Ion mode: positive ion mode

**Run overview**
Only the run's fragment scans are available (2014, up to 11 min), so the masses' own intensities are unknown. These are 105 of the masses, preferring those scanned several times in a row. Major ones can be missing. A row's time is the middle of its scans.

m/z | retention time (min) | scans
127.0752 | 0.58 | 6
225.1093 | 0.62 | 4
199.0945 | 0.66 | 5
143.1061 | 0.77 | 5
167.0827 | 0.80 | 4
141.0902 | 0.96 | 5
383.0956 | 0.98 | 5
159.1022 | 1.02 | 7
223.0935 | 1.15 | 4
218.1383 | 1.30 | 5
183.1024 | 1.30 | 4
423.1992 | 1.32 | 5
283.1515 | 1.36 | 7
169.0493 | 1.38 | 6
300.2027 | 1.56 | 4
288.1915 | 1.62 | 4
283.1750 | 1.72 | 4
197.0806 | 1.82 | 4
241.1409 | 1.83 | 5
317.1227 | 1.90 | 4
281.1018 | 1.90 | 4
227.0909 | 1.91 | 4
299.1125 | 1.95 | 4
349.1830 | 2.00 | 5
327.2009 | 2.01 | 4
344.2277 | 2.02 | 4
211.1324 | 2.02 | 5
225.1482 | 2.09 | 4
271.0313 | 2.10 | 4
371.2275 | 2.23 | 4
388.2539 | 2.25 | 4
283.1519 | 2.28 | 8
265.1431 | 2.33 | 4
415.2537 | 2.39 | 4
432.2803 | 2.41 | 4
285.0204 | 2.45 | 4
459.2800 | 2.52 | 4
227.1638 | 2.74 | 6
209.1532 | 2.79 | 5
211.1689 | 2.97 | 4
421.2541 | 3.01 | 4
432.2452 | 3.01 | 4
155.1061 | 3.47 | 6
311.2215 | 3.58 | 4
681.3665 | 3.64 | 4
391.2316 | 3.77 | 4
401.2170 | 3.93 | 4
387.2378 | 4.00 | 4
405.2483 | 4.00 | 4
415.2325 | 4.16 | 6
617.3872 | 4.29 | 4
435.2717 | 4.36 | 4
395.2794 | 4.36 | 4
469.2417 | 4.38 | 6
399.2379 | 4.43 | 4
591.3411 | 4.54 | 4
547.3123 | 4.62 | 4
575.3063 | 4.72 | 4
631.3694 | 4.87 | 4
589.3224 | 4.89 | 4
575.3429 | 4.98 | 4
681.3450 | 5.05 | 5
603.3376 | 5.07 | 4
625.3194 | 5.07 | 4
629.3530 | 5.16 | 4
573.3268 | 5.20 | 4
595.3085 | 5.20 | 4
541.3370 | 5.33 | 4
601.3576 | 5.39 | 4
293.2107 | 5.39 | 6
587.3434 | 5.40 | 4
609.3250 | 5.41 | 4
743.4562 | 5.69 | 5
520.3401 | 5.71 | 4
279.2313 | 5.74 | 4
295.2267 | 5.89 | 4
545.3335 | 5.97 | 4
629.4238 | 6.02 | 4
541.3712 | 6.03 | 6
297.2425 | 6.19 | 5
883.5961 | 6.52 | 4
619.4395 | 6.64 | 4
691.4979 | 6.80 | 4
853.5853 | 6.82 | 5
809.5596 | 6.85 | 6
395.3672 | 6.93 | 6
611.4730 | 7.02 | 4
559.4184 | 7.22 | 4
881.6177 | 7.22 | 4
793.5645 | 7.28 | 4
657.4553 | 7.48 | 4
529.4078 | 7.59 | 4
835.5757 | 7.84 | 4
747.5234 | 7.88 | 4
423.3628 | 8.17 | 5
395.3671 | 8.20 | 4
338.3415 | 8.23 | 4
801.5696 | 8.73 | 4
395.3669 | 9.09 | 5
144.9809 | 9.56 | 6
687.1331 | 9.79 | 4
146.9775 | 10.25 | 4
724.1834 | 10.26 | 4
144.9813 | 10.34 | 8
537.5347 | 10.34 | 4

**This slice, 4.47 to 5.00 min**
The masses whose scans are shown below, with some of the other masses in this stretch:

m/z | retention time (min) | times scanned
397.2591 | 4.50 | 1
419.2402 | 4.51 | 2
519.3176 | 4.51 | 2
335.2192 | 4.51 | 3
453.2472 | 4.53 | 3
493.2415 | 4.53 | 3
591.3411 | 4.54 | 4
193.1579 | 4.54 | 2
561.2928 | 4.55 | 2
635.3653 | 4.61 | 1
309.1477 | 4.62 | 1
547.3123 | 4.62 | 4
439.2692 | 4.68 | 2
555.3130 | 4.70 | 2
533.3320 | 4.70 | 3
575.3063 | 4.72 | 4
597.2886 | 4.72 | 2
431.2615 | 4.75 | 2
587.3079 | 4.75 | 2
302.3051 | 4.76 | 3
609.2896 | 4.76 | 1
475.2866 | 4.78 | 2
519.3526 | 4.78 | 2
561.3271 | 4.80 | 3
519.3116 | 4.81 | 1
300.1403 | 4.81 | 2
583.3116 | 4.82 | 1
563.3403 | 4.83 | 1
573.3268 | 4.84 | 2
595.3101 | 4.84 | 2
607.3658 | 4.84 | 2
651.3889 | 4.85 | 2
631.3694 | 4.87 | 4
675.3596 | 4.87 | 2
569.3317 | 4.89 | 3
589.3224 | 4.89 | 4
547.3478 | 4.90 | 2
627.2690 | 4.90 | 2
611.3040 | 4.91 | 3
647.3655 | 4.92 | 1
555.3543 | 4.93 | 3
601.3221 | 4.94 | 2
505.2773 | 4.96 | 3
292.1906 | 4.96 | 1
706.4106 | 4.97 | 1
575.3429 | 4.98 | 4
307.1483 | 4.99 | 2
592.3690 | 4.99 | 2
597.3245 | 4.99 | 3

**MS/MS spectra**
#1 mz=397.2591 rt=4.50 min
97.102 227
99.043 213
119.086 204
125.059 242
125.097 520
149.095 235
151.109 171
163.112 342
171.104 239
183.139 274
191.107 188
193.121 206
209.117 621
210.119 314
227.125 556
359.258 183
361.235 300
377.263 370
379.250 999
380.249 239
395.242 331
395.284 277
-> Fragments with one fitting formula: 149.095 C10H13O+, 119.086 C9H11+.

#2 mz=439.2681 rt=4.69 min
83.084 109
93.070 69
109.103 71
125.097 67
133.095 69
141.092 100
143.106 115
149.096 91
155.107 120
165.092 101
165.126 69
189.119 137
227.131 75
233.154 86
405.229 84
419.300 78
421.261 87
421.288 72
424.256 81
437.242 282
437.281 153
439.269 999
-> Ion formula probably C24H39O7+.

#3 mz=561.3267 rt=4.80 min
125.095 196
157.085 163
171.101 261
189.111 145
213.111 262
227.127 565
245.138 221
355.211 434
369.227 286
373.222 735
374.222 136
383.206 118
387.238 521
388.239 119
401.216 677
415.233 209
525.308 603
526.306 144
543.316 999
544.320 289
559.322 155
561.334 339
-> Ion formula probably C28H49O11+.
Annotated peaks:
  543.316 C28H47O10+ (H2O lost)
  401.216 C20H33O8+
  383.206 C20H31O7+
  373.222 C19H33O7+
  369.227 C20H33O6+
  355.211 C19H31O6+
  245.138 C12H21O5+
  227.127 C12H19O4+
  213.111 C11H17O4+
  189.111 C9H17O4+
  171.101 C9H15O3+
  157.085 C8H13O3+
  125.095 C8H13O+

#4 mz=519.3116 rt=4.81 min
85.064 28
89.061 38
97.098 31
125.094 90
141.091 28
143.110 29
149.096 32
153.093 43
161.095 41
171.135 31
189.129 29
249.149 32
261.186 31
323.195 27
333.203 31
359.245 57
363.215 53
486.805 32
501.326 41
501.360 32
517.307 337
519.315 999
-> Fragments with one fitting formula: 149.096 C10H13O+, 141.091 C8H13O2+.

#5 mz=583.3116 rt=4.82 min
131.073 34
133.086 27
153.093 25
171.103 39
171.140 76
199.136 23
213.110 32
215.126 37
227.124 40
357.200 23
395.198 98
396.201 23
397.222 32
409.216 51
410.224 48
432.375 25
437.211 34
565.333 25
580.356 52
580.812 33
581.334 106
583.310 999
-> No annotation.

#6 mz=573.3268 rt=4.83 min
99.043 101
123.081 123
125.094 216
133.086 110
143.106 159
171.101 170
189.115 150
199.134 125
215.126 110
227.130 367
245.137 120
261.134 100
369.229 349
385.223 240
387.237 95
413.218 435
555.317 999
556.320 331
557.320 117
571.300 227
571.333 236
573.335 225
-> Ion formula probably C29H49O11+. This ion alone may not settle the call.

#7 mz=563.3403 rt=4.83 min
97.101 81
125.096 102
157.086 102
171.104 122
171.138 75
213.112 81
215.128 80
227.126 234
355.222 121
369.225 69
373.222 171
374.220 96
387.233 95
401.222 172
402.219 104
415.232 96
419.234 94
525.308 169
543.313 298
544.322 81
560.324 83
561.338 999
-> The ion is C26H52NaO11+. This ion alone may not settle the call.

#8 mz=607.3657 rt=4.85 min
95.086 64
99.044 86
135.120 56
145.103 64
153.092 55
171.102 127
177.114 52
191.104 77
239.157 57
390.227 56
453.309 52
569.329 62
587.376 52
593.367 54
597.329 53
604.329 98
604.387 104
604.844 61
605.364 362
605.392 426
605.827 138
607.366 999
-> Ion formula probably C28H56NaO12+. This ion alone may not settle the call.

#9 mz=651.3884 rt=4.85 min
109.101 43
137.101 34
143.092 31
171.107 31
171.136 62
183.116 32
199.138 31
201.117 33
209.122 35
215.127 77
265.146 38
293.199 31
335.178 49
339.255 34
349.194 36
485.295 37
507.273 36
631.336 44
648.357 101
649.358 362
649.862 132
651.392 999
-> Ion formula probably C36H59O8S+. This scan alone may not settle the call.

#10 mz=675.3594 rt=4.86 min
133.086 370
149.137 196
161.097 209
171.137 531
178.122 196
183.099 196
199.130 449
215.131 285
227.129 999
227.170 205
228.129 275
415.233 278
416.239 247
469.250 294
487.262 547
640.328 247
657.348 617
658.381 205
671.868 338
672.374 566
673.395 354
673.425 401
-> Ion formula probably C33H55O14+. This scan alone may not settle the call.

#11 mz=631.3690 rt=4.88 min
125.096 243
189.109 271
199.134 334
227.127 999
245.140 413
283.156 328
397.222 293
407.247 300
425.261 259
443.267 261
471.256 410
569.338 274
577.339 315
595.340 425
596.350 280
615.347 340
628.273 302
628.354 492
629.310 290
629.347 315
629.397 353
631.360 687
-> Fragments with one fitting formula: 125.096 C8H13O+.

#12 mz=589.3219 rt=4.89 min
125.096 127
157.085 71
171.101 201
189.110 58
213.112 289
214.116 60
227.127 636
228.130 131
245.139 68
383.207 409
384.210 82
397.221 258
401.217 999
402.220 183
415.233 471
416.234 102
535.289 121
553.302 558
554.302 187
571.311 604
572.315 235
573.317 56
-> Ion formula probably C29H49O12+.
Annotated peaks:
  571.311 C29H47O11+ (H2O lost)
  535.289 C29H43O9+ (3 H2O lost)
  415.233 C21H35O8+
  401.217 C20H33O8+
  397.221 C21H33O7+
  227.127 C12H19O4+
  213.112 C11H17O4+
  171.101 C9H15O3+
  157.085 C8H13O3+
  125.096 C8H13O+

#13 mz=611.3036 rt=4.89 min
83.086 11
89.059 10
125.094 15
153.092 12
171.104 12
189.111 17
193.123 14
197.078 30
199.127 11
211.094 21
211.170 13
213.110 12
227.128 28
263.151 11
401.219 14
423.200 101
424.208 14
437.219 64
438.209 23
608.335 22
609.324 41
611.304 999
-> Ion formula probably C29H48NaO12+.
Annotated peaks:
  611.304 precursor
  424.208 C22H32O8+•
  423.200 C22H31O8+
  227.128 C12H19O4+
  213.110 C9H18NaO4+
  211.094 C9H16NaO4+
  197.078 C8H14NaO4+
  189.111 C9H17O4+
  89.059 C4H9O2+
  83.086 C6H11+

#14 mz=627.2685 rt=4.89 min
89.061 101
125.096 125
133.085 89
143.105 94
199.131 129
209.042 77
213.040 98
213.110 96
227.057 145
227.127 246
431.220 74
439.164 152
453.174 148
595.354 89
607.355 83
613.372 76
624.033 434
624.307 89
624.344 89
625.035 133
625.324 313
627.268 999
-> Ion formula probably C36H39N2O8+. This ion alone may not settle the call.

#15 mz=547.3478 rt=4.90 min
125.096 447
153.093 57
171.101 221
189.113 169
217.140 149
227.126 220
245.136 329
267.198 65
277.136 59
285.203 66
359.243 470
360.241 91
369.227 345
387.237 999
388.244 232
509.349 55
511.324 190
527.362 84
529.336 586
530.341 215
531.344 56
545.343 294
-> Ion formula probably C28H51O10+.
Annotated peaks:
  529.336 C28H49O9+ (H2O lost)
  511.324 C28H47O8+ (2 H2O lost)
  387.237 C20H35O7+
  369.227 C20H33O6+
  359.243 C19H35O6+
  171.101 C9H15O3+
  125.096 C8H13O+

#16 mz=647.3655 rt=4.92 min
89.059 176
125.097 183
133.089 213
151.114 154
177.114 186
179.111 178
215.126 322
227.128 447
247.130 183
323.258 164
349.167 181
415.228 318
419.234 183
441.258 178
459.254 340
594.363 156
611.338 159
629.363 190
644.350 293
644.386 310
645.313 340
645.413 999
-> Neutral losses: C12H20O10 to 323.258. Fragments with one fitting formula: 89.059 C4H9O2+. Commonly read as 89.059 (polyethylene glycol unit), though other structures fit.

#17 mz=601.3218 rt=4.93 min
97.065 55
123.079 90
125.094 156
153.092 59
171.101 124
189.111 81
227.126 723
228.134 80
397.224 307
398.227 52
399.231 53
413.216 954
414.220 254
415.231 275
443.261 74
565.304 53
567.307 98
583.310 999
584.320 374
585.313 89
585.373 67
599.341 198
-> Ion formula probably C30H49O12+. This scan alone may not settle the call.
Annotated peaks:
  583.310 C30H47O11+ (H2O lost)
  443.261 C23H39O8+
  415.231 C21H35O8+
  413.216 C21H33O8+
  227.126 C12H19O4+
  189.111 C9H17O4+
  171.101 C9H15O3+
  123.079 C8H11O+
  97.065 C6H9O+

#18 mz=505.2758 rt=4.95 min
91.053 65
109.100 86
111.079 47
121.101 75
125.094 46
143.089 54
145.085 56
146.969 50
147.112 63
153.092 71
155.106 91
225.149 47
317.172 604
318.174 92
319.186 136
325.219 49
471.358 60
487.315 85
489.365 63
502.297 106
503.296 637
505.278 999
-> Ion formula probably C26H42NaO8+. This scan alone may not settle the call.

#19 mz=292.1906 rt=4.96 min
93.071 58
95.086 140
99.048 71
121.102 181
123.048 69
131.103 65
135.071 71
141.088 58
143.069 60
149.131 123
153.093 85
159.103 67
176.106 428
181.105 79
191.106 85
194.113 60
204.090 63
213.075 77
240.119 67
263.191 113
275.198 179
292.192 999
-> Fragments with one fitting formula: 95.086 C7H11+.

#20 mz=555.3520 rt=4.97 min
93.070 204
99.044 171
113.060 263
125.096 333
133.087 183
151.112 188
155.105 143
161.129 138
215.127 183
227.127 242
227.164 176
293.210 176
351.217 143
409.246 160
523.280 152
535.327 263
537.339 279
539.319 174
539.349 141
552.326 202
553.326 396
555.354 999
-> Ion formula probably C30H51O9+. This scan alone may not settle the call.

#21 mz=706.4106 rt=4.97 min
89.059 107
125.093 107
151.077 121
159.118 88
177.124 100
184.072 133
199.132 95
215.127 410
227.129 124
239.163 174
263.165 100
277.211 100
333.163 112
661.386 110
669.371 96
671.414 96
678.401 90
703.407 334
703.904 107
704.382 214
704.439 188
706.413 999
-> Neutral losses: CH3NO to 661.386. Fragments with one fitting formula: 89.059 C4H9O2+. Commonly read as 89.059 (polyethylene glycol unit), though other structures fit.

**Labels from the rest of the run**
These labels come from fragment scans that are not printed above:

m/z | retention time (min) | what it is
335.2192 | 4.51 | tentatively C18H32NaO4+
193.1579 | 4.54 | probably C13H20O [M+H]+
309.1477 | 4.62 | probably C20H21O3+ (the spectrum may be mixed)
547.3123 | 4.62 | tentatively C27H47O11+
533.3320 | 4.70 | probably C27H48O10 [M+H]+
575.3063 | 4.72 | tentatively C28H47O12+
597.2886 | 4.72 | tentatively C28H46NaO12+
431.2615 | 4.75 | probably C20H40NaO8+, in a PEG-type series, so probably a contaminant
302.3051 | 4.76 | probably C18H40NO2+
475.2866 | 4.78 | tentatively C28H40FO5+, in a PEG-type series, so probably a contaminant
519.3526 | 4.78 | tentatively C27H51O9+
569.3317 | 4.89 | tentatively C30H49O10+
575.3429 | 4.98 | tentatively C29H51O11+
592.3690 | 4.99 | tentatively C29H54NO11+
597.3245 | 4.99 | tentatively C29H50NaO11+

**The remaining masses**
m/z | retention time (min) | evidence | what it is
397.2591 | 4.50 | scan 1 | unlabelled
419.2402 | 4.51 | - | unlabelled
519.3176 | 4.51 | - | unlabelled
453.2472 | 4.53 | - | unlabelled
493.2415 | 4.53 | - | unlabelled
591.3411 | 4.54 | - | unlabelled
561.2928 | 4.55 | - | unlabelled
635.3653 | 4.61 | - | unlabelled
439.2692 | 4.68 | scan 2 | tentatively C24H39O7+
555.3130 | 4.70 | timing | probably [M+Na]+ of the molecule that gives 533.3320 (C27H48O10)
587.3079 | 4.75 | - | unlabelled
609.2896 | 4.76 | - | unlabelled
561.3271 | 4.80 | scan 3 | tentatively C28H49O11+
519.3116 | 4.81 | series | probably a PEG-type polymer or detergent, one of a series with steps of C2H4O
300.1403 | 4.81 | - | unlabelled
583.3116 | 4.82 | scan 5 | unlabelled
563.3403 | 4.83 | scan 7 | probably C26H52NaO11+
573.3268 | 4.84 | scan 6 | tentatively C29H49O11+
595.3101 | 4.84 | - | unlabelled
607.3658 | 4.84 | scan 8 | tentatively C28H56NaO12+
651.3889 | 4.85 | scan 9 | tentatively C36H59O8S+
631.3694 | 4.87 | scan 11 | unlabelled
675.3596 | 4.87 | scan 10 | tentatively C33H55O14+
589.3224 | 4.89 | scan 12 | tentatively C29H49O12+
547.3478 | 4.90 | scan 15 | tentatively C28H51O10+
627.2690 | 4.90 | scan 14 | tentatively C36H39N2O8+
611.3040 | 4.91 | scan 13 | tentatively C29H48NaO12+
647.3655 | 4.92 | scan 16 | unlabelled
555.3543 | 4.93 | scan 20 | tentatively C30H51O9+
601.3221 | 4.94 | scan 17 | tentatively C30H49O12+
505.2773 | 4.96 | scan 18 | tentatively C26H42NaO8+
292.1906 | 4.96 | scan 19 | unlabelled
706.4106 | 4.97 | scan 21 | unlabelled
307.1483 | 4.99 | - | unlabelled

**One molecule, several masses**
- At 4.70 min, 2 masses probably come from one molecule, C27H48O10: 533.3320 [M+H]+ and 555.3130 [M+Na]+.